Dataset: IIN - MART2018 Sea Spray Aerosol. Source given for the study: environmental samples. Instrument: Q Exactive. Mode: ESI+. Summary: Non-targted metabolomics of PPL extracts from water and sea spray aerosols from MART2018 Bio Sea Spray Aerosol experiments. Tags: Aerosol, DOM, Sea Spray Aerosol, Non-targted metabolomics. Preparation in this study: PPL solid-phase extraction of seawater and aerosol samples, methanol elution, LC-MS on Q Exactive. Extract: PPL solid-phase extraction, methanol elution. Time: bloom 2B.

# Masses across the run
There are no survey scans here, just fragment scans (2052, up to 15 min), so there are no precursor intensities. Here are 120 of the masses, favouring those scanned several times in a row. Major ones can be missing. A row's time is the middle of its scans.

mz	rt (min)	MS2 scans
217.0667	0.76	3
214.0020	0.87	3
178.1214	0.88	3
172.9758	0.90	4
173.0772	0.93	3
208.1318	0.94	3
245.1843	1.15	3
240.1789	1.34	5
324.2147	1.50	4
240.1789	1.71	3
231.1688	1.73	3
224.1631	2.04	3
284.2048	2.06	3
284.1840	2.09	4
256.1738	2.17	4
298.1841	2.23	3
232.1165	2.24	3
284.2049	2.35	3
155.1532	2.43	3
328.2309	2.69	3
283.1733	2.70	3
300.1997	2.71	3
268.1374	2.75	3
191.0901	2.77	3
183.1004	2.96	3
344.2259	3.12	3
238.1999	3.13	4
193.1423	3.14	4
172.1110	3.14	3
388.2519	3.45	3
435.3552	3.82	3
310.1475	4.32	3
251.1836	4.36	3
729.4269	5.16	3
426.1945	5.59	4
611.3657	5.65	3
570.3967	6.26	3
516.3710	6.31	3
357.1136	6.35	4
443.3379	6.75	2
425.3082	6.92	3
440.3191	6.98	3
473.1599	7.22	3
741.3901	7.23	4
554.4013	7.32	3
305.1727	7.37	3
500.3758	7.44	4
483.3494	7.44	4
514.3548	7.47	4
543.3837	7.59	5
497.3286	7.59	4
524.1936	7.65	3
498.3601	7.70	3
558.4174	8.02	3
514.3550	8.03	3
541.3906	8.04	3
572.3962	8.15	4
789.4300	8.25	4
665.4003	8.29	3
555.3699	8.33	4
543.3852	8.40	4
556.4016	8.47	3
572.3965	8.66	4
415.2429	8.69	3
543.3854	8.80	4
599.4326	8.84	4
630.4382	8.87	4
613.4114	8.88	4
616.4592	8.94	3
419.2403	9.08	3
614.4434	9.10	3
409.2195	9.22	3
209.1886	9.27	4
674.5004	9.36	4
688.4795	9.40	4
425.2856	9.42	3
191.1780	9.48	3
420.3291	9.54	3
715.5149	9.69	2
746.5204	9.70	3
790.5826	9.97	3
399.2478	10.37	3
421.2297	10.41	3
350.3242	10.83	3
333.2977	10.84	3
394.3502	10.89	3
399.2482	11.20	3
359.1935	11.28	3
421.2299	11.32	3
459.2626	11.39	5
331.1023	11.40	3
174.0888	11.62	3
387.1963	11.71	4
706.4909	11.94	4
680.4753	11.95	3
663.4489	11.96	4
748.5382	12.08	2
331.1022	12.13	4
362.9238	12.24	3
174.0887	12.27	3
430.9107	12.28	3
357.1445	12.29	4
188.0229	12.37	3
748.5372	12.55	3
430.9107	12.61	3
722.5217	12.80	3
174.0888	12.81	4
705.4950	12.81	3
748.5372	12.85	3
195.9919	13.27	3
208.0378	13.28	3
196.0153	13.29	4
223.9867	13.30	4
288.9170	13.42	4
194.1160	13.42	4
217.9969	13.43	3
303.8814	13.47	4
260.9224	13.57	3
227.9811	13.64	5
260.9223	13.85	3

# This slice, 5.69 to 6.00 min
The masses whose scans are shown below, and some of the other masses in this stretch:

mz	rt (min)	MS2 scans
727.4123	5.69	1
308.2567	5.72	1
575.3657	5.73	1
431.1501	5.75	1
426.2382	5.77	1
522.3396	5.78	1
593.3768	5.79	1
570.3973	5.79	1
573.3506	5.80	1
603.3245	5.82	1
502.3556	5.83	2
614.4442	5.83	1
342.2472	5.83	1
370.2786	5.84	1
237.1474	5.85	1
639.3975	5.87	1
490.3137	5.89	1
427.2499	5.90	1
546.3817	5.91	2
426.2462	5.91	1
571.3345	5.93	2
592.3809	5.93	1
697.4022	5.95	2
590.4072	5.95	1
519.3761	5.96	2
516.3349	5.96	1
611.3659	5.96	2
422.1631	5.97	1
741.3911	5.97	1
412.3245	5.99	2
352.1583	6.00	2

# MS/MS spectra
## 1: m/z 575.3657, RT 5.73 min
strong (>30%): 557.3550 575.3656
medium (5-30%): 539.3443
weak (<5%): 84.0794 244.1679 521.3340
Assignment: Tentative composition C32H51N2O7+. (p = 0.63).
Peaks:
- 244.1679: C16H22NO+
- 521.3340: C32H45N2O4+ loss of 3 H2O
- 539.3443: C32H47N2O5+ loss of 2 H2O
- 557.3550: C32H49N2O6+ loss of H2O
- 575.3656: C32H51N2O7+ precursor

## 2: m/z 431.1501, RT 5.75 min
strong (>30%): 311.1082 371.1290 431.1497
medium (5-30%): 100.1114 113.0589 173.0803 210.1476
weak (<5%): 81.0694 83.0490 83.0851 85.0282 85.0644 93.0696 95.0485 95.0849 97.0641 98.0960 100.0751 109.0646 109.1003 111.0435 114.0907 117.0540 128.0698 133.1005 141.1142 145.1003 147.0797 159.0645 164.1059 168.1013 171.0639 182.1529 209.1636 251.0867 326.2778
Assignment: Likely formula C17H28O11 ([M+Na]+, ion C17H28NaO11+). A better scan would help confirm this. (p = 0.89).
Peaks:
- 111.0435: C6H7O2+
- 113.0589: C6H9O2+
- 117.0540: C5H9O3+
- 159.0645: C7H11O4+
- 171.0639: C8H11O4+
- 173.0803: C8H13O4+
- 311.1082: C13H20NaO7+
- 371.1290: C15H24NaO9+ loss of C2H4O2
- 431.1497: C17H28NaO11+ precursor
Chance of each structure for C17H28O11 [M+Na]+:
- 0.16 CC(=O)OCC(COCC(CO)OCC(COC(C)=O)OC(C)=O)OC(C)=O
- 0.11 CC(=O)OCC(COCC(O)COCC(COC(C)=O)OC(C)=O)OC(C)=O (in silico)
- 0.08 CC(=O)OCC(COCC(CO)OC(C)=O)OCC(COC(C)=O)OC(C)=O
- 0.65 not listed

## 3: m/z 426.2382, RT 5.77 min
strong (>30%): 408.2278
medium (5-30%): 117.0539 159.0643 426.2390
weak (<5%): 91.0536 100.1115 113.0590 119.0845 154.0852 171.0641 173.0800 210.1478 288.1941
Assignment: Likely formula C23H36ClNO4 ([M+H]+, ion C23H37ClNO4+). (p = 0.90).
Peaks:
- 117.0539: C5H9O3+
- 159.0643: C7H11O4+
- 288.1941: C18H26NO2+
- 408.2278: C23H35ClNO3+ loss of H2O
- 426.2390: C23H37ClNO4+ precursor
Chance of each structure for C23H36ClNO4 [M+H]+:
- 0.47 CC(=CCC1CCCC2(CCCC2C(C)C=CC(O)C=C(Cl)CCO)N1)C(=O)O
- 0.53 not listed

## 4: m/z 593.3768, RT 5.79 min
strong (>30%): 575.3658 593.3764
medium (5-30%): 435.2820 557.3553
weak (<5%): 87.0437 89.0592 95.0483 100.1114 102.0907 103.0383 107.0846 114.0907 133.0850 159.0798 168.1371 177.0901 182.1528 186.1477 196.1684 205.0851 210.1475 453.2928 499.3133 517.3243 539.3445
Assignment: Tentative composition C32H53N2O8+. Another ion of the same compound would help confirm this. (p = 0.55).
Peaks:
- 102.0907: C5H12NO+
- 114.0907: C6H12NO+
- 168.1371: C10H18NO+
- 177.0901: C11H13O2+
- 186.1477: C10H20NO2+
- 196.1684: C12H22NO+
- 210.1475: C12H20NO2+
- 435.2820: C24H39N2O5+
- 453.2928: C24H41N2O6+
- 517.3243: C29H45N2O6+ loss of C3H8O2
- 539.3445: C32H47N2O5+ loss of 3 H2O
- 557.3553: C32H49N2O6+ loss of 2 H2O
- 575.3658: C32H51N2O7+ loss of H2O
- 593.3764: C32H53N2O8+ precursor

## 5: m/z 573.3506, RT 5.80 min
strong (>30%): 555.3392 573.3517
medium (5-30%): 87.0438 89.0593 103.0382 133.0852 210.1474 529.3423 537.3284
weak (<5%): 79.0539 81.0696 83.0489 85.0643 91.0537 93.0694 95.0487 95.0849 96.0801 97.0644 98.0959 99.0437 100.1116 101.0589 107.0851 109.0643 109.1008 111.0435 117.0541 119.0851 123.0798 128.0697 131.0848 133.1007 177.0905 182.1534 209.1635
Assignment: Losses from the precursor: H2O to 555.3392. Tentative formulas, best first: C32H49N2O7+, score 0.61. Top candidate: [M+H]+ of C32H48N2O7. Under C32H49N2O7+: fragment formulas: 555.3392 C32H47N2O6+, 537.3284 C32H45N2O5+, 210.1474 C12H20NO2+, 209.1635 C12H21N2O+, 182.1534 C11H20NO+, 177.0905 C11H13O2+, 133.1007 C10H13+, 131.0848 C10H11+, 128.0697 C6H10NO2+, 123.0798 C8H11O+, 119.0851 C9H11+, 117.0541 C5H9O3+, 111.0435 C6H7O2+, 109.1008 C8H13+, 109.0643 C7H9O+, 107.0851 C8H11+, 103.0382 C4H7O3+, 101.0589 C5H9O2+, 100.1116 C6H14N+, 99.0437 C5H7O2+, 98.0959 C6H12N+, 97.0644 C6H9O+, 96.0801 C6H10N+, 95.0849 C7H11+, 95.0487 C6H7O+, 93.0694 C7H9+, 91.0537 C7H7+, 87.0438 C4H7O2+, 85.0643 C5H9O+, 83.0489 C5H7O+, 81.0696 C6H9+, 79.0539 C6H7+.

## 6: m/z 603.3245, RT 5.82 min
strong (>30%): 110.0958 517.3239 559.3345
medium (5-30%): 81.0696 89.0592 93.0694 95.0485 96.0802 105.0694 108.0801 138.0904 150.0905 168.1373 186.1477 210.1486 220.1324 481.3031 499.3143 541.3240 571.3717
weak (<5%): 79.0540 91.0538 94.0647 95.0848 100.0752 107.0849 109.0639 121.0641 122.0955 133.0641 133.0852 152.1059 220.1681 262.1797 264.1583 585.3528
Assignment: Losses from the precursor: CO2 to 559.3345, C3H2O3 to 517.3239. Small ions: 168.1373 C10H18NO+, 150.0905 C9H12NO+, 138.0904 C8H12NO+, 110.0958 C7H12N+, 108.0801 C7H10N+, 105.0694 C8H9+, 96.0802 C6H10N+, 95.0485 C6H7O+, 93.0694 C7H9+, 89.0592 C4H9O2+, 81.0696 C6H9+. Tentative formulas, best first: C32H47N2O9+, score 0.15; C33H51N2O4S2+, score 0.09.

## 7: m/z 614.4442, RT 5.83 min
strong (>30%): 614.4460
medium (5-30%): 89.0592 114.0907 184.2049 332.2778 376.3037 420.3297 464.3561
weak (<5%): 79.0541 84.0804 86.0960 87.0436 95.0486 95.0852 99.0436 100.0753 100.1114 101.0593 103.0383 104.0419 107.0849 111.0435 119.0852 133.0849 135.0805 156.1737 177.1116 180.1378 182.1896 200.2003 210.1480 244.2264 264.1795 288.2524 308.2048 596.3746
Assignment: Tentative composition C30H64NO11+. (p = 0.68).
Peaks:
- 84.0804: C5H10N+
- 86.0960: C5H12N+
- 87.0436: C4H7O2+
- 89.0592: C4H9O2+
- 103.0383: C4H7O3+
- 114.0907: C6H12NO+
- 133.0849: C6H13O3+
- 156.1737: C10H22N+
- 182.1896: C12H24N+
- 184.2049: C12H26N+
- 200.2003: C12H26NO+
- 210.1480: C12H20NO2+
- 244.2264: C14H30NO2+
- 288.2524: C16H34NO3+
- 332.2778: C18H38NO4+
- 376.3037: C20H42NO5+
- 420.3297: C22H46NO6+
- 464.3561: C24H50NO7+
- 614.4460: C30H64NO11+ precursor

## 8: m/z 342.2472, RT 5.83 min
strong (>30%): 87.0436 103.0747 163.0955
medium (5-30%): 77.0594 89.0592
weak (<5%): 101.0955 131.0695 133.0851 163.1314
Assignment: Small ions: 103.0747 C5H11O2+, 89.0592 C4H9O2+, 87.0436 C4H7O2+, 77.0594 C3H9O2+.

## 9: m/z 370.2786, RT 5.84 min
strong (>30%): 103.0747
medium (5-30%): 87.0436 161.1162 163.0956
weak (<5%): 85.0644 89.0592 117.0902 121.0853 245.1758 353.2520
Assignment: Small ions: 163.0956 C7H15O4+, 161.1162 C8H17O3+, 103.0747 C5H11O2+, 87.0436 C4H7O2+.

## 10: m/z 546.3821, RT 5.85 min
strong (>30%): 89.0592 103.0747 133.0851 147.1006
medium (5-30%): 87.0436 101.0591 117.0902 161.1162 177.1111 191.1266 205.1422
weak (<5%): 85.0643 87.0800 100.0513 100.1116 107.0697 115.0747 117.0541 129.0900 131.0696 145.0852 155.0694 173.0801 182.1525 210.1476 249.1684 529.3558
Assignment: Tentative composition C25H56NO11+. (p = 0.61).
Peaks:
- 87.0436: C4H7O2+
- 89.0592: C4H9O2+
- 101.0591: C5H9O2+
- 103.0747: C5H11O2+
- 117.0902: C6H13O2+
- 133.0851: C6H13O3+
- 145.0852: C7H13O3+
- 147.1006: C7H15O3+
- 161.1162: C8H17O3+
- 173.0801: C8H13O4+
- 177.1111: C8H17O4+
- 191.1266: C9H19O4+
- 205.1422: C10H21O4+
- 210.1476: C12H20NO2+
- 529.3558: C25H53O11+ loss of NH3
Chance of each structure for C25H52O11 [M+NH4]+:
- 0.24 CCCCOCCOCCOCCOCCOCCOCCOCCOCCOCCOCCOC
- 0.76 not listed

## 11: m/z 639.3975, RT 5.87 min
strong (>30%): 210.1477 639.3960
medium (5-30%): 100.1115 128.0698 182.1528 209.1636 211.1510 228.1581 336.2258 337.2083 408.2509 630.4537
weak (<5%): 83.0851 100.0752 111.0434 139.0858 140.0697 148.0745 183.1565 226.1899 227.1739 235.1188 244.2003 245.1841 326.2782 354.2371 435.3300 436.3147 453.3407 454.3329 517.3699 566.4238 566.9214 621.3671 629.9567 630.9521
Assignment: Small ions: 140.0697 C7H10NO2+, 128.0698 C6H10NO2+, 111.0434 C6H7O2+, 100.1115 C6H14N+, 100.0752 C5H10NO+, 83.0851 C6H11+.

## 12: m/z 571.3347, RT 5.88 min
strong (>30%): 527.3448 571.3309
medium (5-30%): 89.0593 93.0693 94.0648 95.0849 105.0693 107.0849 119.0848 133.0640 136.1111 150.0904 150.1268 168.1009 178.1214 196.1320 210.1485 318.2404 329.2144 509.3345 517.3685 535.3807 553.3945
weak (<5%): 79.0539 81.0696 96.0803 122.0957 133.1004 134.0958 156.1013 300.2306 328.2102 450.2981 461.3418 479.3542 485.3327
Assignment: Likely formula C32H46N2O7 ([M+H]+, ion C32H47N2O7+). (p = 0.87).
Peaks:
- 81.0696: C6H9+
- 93.0693: C7H9+
- 94.0648: C6H8N+
- 95.0849: C7H11+
- 96.0803: C6H10N+
- 105.0693: C8H9+
- 107.0849: C8H11+
- 119.0848: C9H11+
- 122.0957: C8H12N+
- 133.0640: C9H9O+
- 133.1004: C10H13+
- 134.0958: C9H12N+
- 136.1111: C9H14N+
- 150.0904: C9H12NO+
- 150.1268: C10H16N+
- 156.1013: C8H14NO2+
- 168.1009: C9H14NO2+
- 178.1214: C11H16NO+
- 196.1320: C11H18NO2+
- 318.2404: C20H32NO2+
- 328.2102: C17H30NO5+
- 450.2981: C29H40NO3+
- 485.3327: C29H45N2O4+ loss of C3H2O3
- 509.3345: C31H45N2O4+ loss of CH2O3
- 527.3448: C31H47N2O5+ loss of CO2
- 571.3309: C32H47N2O7+ precursor

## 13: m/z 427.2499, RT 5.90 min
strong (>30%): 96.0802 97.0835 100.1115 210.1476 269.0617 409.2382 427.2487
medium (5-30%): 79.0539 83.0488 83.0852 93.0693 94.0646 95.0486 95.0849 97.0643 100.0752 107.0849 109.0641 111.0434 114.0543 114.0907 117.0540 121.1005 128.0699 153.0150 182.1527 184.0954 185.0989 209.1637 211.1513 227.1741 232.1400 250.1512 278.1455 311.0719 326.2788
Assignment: Tentative composition C22H36NO7+. What was isolated is the M+1 isotope of that ion. (p = 0.52)

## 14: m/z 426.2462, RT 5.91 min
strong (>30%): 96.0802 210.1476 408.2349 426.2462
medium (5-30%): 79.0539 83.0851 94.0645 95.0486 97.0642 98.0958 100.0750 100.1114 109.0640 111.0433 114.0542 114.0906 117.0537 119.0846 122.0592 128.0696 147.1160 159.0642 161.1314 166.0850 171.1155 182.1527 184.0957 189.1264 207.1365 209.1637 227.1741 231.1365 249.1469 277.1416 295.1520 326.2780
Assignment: Ion formula C22H36NO7+; adduct and structure open. A better scan would help confirm this. (p = 0.90).
Peaks:
- 79.0539: C6H7+
- 83.0851: C6H11+
- 94.0645: C6H8N+
- 95.0486: C6H7O+
- 96.0802: C6H10N+
- 97.0642: C6H9O+
- 98.0958: C6H12N+
- 100.0750: C5H10NO+
- 100.1114: C6H14N+
- 109.0640: C7H9O+
- 111.0433: C6H7O2+
- 114.0542: C5H8NO2+
- 114.0906: C6H12NO+
- 117.0537: C5H9O3+
- 119.0846: C9H11+
- 122.0592: C7H8NO+
- 128.0696: C6H10NO2+
- 147.1160: C11H15+
- 159.0642: C7H11O4+
- 161.1314: C12H17+
- 166.0850: C9H12NO2+
- 171.1155: C13H15+
- 182.1527: C11H20NO+
- 184.0957: C9H14NO3+
- 189.1264: C13H17O+
- 207.1365: C13H19O2+
- 210.1476: C12H20NO2+
- 231.1365: C15H19O2+
- 249.1469: C15H21O3+
- 277.1416: C16H21O4+
- 295.1520: C16H23O5+
- 408.2349: C22H34NO6+ loss of H2O
- 426.2462: C22H36NO7+ precursor

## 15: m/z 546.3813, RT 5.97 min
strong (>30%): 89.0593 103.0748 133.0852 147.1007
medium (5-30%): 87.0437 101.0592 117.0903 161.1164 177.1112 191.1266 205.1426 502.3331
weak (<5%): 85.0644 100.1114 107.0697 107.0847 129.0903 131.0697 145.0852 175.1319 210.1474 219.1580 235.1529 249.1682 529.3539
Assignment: Tentative composition C25H56NO11+. (p = 0.61).
Peaks:
- 87.0437: C4H7O2+
- 89.0593: C4H9O2+
- 101.0592: C5H9O2+
- 103.0748: C5H11O2+
- 117.0903: C6H13O2+
- 133.0852: C6H13O3+
- 147.1007: C7H15O3+
- 161.1164: C8H17O3+
- 177.1112: C8H17O4+
- 191.1266: C9H19O4+
- 205.1426: C10H21O4+
Chance of each structure for C25H52O11 [M+NH4]+:
- 0.24 CCCCOCCOCCOCCOCCOCCOCCOCCOCCOCCOCCOC
- 0.76 not listed

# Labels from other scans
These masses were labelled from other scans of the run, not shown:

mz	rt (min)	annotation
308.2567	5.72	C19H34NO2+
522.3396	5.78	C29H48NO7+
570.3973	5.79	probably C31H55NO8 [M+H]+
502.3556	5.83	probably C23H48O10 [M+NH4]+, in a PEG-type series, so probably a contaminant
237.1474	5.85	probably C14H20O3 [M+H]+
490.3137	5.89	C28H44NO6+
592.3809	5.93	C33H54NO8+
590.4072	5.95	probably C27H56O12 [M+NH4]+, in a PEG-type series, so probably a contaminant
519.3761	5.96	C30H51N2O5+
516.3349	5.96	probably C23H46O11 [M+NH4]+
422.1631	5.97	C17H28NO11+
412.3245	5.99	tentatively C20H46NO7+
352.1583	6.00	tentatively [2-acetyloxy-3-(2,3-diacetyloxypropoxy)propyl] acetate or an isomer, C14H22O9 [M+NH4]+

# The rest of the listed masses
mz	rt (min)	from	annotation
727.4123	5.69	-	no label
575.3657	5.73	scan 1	tentatively C32H51N2O7+
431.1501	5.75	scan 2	probably C17H28O11 [M+Na]+
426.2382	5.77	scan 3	probably C23H36ClNO4 [M+H]+
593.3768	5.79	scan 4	tentatively C32H53N2O8+
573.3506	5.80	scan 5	no label
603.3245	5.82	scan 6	no label
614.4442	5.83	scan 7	tentatively C30H64NO11+
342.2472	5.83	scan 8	no label
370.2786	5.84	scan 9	no label
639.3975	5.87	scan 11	no label
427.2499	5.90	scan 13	perhaps an isotope peak of C22H36NO7+
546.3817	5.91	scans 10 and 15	tentatively C25H56NO11+, in a PEG-type series, so probably a contaminant
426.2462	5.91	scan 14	probably C22H36NO7+
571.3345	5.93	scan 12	probably C32H46N2O7 [M+H]+
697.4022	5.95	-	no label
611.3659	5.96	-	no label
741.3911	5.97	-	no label